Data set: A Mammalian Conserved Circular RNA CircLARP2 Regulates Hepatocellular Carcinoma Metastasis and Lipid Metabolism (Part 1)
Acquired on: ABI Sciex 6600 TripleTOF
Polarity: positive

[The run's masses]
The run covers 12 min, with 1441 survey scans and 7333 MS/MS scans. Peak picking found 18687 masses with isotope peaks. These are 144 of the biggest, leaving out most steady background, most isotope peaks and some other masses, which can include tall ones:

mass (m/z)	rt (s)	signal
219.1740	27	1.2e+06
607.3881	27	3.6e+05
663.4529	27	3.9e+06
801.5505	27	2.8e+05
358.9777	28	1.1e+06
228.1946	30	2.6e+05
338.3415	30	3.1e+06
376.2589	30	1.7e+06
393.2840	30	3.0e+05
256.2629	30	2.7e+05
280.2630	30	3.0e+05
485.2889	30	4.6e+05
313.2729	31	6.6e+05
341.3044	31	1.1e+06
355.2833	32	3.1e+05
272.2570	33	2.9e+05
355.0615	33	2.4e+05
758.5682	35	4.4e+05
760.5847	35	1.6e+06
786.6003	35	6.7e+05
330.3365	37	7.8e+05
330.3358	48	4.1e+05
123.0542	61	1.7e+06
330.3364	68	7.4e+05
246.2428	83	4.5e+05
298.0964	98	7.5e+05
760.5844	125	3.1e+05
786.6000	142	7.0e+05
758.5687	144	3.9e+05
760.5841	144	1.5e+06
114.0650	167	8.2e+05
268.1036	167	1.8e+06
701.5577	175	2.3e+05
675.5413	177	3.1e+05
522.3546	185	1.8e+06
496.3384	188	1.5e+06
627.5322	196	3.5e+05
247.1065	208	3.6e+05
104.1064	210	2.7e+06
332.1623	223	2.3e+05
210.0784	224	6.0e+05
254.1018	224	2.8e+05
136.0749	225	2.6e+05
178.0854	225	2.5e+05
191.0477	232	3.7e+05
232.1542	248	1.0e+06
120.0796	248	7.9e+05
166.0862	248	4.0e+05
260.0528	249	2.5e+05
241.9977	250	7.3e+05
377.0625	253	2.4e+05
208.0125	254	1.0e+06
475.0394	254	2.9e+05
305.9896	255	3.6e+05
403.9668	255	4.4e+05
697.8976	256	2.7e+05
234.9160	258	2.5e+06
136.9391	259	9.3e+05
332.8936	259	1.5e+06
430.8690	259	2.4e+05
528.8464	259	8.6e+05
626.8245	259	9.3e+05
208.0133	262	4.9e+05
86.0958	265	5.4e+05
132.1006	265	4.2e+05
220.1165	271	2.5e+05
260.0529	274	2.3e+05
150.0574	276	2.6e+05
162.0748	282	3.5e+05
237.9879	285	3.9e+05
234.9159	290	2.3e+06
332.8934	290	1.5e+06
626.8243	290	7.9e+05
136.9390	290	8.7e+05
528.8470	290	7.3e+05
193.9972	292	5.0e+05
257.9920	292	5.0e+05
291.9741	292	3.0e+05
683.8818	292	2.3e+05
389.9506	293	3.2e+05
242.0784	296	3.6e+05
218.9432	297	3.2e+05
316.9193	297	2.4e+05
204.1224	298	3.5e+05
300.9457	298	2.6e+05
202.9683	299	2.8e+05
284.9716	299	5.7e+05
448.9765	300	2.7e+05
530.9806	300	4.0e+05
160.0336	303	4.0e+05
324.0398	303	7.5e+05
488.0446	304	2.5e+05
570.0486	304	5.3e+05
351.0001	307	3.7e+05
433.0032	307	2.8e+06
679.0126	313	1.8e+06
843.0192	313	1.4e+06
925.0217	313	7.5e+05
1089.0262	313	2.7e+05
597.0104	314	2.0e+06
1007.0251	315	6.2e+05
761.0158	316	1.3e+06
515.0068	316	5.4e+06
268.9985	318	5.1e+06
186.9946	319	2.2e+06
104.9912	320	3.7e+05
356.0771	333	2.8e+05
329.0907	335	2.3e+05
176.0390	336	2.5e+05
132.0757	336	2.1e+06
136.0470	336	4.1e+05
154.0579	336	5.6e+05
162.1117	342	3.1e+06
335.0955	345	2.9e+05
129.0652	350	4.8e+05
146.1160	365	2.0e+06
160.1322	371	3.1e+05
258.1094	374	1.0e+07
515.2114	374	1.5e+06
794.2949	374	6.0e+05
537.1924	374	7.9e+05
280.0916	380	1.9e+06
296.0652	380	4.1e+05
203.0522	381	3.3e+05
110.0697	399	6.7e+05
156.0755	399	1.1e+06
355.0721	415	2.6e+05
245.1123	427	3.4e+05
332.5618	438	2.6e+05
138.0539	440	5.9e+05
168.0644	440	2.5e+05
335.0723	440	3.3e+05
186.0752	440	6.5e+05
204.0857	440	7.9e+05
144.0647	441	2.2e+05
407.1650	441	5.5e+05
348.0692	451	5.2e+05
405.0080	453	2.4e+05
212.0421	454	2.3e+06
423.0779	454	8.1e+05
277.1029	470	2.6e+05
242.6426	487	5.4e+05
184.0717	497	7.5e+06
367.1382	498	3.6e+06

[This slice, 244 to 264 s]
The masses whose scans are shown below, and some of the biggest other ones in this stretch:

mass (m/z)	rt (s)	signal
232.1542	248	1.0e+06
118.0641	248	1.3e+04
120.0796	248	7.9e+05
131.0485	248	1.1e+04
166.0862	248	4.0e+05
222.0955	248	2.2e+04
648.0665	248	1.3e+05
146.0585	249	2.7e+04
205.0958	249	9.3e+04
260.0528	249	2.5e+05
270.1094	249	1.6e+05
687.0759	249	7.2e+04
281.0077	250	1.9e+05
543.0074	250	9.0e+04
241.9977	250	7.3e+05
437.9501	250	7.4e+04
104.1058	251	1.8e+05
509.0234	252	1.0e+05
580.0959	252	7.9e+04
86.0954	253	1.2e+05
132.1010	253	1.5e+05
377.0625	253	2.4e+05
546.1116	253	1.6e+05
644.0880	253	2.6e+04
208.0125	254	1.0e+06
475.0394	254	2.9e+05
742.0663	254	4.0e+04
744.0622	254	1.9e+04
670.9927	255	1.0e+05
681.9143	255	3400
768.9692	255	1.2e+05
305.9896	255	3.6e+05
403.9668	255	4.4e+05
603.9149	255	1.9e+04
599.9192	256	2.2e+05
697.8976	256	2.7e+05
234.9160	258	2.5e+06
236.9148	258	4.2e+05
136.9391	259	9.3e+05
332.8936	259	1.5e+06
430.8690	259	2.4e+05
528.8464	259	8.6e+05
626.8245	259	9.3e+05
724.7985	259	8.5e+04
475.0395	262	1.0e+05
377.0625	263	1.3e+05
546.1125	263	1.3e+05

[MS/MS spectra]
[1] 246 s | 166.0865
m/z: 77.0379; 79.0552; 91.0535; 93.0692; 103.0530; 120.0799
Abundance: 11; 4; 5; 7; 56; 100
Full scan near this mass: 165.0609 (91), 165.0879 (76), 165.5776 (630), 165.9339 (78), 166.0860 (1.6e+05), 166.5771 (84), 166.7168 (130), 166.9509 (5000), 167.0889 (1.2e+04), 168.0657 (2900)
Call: [M+H]+, C9H11NO2, c1ccccc1CC(N)C(=O)O, Phenylalanine [level 2] No standard was run, so an isomer is possible. Class: Organic acids and derivatives / Carboxylic acids and derivatives.

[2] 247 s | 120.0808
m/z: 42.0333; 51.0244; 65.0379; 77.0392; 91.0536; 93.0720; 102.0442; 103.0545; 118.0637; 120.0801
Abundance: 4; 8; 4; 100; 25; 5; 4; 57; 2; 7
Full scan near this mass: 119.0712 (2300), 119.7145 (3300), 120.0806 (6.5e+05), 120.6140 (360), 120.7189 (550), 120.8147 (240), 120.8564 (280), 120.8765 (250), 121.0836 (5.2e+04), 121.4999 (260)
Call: Appears at about the same time as scan 1, whose fragments include this mass, so it may be a piece broken off in the ion source. Without that clue: Peaks explained: 103.0545 C8H7+, 91.0536 C7H7+, 77.0392 C6H5+. Ion formula C8H10N+; adduct and structure open. (p = 1.00) Likely class: Benzene and substituted derivatives.

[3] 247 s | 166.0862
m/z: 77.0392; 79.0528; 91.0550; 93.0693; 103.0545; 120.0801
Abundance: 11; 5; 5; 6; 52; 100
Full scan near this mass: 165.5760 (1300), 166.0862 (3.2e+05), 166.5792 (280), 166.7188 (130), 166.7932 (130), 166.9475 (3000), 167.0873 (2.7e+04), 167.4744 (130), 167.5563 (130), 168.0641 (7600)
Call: Putatively Phenylalanine (C9H11NO2, [M+H]+): NC(Cc1ccccc1)C(=O)O. (Organic acids and derivatives > Carboxylic acids and derivatives)

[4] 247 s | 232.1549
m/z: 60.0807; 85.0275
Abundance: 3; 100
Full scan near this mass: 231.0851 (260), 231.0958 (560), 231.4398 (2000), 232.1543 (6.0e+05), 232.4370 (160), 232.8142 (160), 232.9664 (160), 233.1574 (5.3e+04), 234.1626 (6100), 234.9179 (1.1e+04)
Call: Ion formula C11H22NO4+; adduct and structure open. (p = 1.00) Likely class: Fatty Acyls.

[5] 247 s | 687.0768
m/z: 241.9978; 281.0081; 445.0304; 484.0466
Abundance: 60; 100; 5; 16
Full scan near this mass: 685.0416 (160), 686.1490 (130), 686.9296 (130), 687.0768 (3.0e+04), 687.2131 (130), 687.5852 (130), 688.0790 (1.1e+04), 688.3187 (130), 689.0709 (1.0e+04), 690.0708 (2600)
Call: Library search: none. Candidate ion formulas, none certain: C23H28O22P+ 0.25.

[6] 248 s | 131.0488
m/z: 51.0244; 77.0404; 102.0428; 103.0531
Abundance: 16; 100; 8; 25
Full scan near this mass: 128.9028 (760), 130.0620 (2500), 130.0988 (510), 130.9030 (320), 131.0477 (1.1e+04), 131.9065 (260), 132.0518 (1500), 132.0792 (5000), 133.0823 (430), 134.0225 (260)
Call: Ion formula C9H7O+; adduct and structure open. A better scan would help confirm this. Much of the strong signal is not assigned to this ion.

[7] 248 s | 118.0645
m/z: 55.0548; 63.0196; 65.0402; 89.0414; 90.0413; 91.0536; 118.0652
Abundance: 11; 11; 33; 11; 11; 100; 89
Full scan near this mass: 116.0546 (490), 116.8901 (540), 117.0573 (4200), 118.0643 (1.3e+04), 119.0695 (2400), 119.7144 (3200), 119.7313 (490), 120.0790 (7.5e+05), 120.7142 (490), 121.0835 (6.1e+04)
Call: Ion formula C8H8N+; adduct and structure open. (p = 0.98) Likely class: Indoles and derivatives. A better scan would help confirm this.

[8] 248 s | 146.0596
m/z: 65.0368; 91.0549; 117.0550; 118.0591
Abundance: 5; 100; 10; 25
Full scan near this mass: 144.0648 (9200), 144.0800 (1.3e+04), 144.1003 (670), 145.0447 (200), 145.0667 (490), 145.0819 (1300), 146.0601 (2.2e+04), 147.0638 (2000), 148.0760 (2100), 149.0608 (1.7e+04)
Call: Ion formula C9H8NO+; adduct and structure open. A better scan would help confirm this. (p = 0.93)

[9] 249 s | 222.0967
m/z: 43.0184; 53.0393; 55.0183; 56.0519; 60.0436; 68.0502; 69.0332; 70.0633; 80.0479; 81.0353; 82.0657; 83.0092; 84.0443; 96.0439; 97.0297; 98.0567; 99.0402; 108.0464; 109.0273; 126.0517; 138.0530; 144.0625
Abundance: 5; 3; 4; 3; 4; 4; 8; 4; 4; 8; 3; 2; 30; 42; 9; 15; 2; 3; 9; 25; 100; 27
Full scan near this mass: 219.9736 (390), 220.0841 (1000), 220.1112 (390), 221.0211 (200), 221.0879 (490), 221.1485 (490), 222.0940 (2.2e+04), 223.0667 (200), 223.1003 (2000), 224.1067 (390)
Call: Assigned product ions: 109.0273 C6H5O2+, 97.0297 C5H5O2+, 96.0439 C5H6NO+, 84.0443 C4H6NO+. Likely formula C8H15NO6 ([M+H]+, ion C8H16NO6+). (p = 0.99). Likely class: Organooxygen compounds.
Ranked candidates for C8H15NO6 [M+H]+:
  N-acetylglucosamine, CC(=O)NC1C(O)OC(CO)C(O)C1O: 0.38
  N-Acetyl-D-Mannosamine, CC(=O)NC(C=O)C(O)C(O)C(O)CO: 0.11
  CC(=O)NC(C(=O)C(O)CO)C(O)CO: 0.04
  none of these: 0.47

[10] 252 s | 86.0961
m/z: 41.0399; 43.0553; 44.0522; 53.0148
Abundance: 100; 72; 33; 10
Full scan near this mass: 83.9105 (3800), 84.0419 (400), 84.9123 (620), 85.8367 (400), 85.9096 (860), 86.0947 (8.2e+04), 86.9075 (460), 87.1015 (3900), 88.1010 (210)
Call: Peaks explained: 43.0553 C3H7+, 41.0399 C3H5+. Ion formula C5H12N+; adduct and structure open. Possibly formed in the source. (p = 1.00)

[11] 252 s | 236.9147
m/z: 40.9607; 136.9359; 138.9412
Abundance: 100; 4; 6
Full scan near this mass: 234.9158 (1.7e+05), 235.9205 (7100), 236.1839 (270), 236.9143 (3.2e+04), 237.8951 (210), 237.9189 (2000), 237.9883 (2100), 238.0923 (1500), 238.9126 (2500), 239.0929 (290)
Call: Likely inorganic or metal-containing ion. (p = 0.65)

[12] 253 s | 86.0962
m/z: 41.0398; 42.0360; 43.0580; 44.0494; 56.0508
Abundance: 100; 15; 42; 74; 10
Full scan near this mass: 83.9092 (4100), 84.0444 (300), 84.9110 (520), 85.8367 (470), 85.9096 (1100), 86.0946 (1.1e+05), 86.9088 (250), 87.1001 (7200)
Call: Fragments: 56.0508 C3H6N+, 44.0494 C2H6N+, 41.0398 C3H5+. Ion formula C5H12N+; adduct and structure open. Possibly formed in the source. (p = 0.95)

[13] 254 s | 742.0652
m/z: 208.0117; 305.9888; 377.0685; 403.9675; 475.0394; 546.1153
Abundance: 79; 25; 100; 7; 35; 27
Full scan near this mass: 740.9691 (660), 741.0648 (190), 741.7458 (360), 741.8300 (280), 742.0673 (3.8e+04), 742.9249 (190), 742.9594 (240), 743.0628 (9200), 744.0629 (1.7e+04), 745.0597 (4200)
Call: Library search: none. Candidate ion formulas, none certain: C28H25NO21P+ 0.23.

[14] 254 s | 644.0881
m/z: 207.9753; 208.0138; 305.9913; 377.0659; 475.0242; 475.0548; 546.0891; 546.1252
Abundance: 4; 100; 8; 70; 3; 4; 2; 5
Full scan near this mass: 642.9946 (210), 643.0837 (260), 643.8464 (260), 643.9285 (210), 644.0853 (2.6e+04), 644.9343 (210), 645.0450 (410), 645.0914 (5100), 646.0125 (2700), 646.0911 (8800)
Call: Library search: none. Candidate ion formulas, none certain: C23H27NNaO17S+ 0.10.

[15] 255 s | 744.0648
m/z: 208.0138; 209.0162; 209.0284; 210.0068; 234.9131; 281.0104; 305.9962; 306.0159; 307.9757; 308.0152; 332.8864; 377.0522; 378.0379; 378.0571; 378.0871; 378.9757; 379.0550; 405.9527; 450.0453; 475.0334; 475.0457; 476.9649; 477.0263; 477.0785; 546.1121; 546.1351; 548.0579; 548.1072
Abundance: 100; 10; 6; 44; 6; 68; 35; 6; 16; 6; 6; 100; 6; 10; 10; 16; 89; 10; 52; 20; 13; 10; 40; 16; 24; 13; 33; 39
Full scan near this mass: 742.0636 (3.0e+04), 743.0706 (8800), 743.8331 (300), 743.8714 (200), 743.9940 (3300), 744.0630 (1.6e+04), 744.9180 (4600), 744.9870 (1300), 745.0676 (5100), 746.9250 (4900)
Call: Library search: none. Candidate ion formulas, none certain: C35H24NO14P2+ 0.32.

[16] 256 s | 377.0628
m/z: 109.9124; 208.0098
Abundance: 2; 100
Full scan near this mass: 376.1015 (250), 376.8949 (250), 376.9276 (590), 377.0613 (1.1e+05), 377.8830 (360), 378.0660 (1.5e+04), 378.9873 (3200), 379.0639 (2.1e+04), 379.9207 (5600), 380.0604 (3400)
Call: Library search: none. Candidate ion formulas, none certain: C13H17N2O9S+ 0.18.

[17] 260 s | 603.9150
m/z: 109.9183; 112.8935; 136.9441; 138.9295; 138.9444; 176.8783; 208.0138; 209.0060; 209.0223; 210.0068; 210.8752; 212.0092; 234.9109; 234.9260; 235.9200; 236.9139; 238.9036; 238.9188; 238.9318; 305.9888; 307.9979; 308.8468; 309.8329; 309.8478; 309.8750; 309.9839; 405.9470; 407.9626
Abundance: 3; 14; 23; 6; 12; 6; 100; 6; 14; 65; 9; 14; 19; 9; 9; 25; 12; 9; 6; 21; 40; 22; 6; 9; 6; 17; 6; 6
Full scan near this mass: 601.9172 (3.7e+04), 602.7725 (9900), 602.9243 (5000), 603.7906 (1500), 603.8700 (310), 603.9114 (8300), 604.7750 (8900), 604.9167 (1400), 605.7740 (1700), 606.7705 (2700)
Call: Likely inorganic or metal-containing ion. (p = 0.65)

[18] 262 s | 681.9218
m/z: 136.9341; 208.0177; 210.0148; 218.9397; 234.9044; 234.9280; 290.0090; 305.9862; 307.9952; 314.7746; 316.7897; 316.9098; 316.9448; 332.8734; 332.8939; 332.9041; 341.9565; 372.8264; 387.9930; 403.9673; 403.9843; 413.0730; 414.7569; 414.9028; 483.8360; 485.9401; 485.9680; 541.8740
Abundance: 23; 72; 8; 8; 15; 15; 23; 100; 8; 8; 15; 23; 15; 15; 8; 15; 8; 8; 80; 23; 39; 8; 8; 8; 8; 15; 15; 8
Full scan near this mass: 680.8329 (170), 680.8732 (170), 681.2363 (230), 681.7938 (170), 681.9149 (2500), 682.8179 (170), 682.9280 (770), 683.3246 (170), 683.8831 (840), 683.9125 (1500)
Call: Likely inorganic or metal-containing ion. (p = 0.65)

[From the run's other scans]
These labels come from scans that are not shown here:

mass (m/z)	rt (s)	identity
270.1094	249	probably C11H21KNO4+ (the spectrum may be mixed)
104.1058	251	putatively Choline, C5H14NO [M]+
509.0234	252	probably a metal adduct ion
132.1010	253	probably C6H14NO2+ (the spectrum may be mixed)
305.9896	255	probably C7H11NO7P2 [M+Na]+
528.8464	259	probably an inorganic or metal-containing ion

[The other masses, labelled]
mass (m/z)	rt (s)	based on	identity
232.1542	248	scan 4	C11H22NO4+
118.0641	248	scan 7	probably C8H8N+
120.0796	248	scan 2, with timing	C8H10N+, probably an in-source fragment of the molecule that gives 166.0862 (putatively Phenylalanine)
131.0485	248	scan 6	probably C9H7O+ (the spectrum may be mixed)
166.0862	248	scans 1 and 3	putatively Phenylalanine, C9H11NO2 [M+H]+
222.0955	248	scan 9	probably C8H15NO6 [M+H]+
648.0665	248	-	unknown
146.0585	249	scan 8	probably C9H8NO+
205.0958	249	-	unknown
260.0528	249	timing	probably [M+K]+ of the molecule that gives 222.0955 (C8H15NO6)
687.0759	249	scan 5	unknown
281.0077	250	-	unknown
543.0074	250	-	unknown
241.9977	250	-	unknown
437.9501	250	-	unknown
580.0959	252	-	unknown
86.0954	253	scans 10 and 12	C5H12N+
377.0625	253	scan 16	unknown
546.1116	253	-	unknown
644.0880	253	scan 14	unknown
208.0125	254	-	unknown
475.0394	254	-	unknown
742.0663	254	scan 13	unknown
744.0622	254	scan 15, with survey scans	probably an isotope peak of 742.0663
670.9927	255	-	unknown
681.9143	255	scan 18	probably an inorganic or metal-containing ion
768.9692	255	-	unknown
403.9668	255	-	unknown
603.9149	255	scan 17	probably an inorganic or metal-containing ion
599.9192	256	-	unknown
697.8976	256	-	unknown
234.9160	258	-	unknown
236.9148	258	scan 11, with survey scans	probably an isotope peak of 234.9160
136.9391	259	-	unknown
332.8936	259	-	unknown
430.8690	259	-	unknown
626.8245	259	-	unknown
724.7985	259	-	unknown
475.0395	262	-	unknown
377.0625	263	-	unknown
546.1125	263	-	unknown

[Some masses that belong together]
- At 248 s, 2 masses probably come from one molecule, putatively Phenylalanine (C9H11NO2): 166.0862 [M+H]+ and 120.0796 fragment.
- At 248 s, 2 masses probably come from one molecule, C8H15NO6: 222.0955 [M+H]+ and 260.0528 [M+K]+.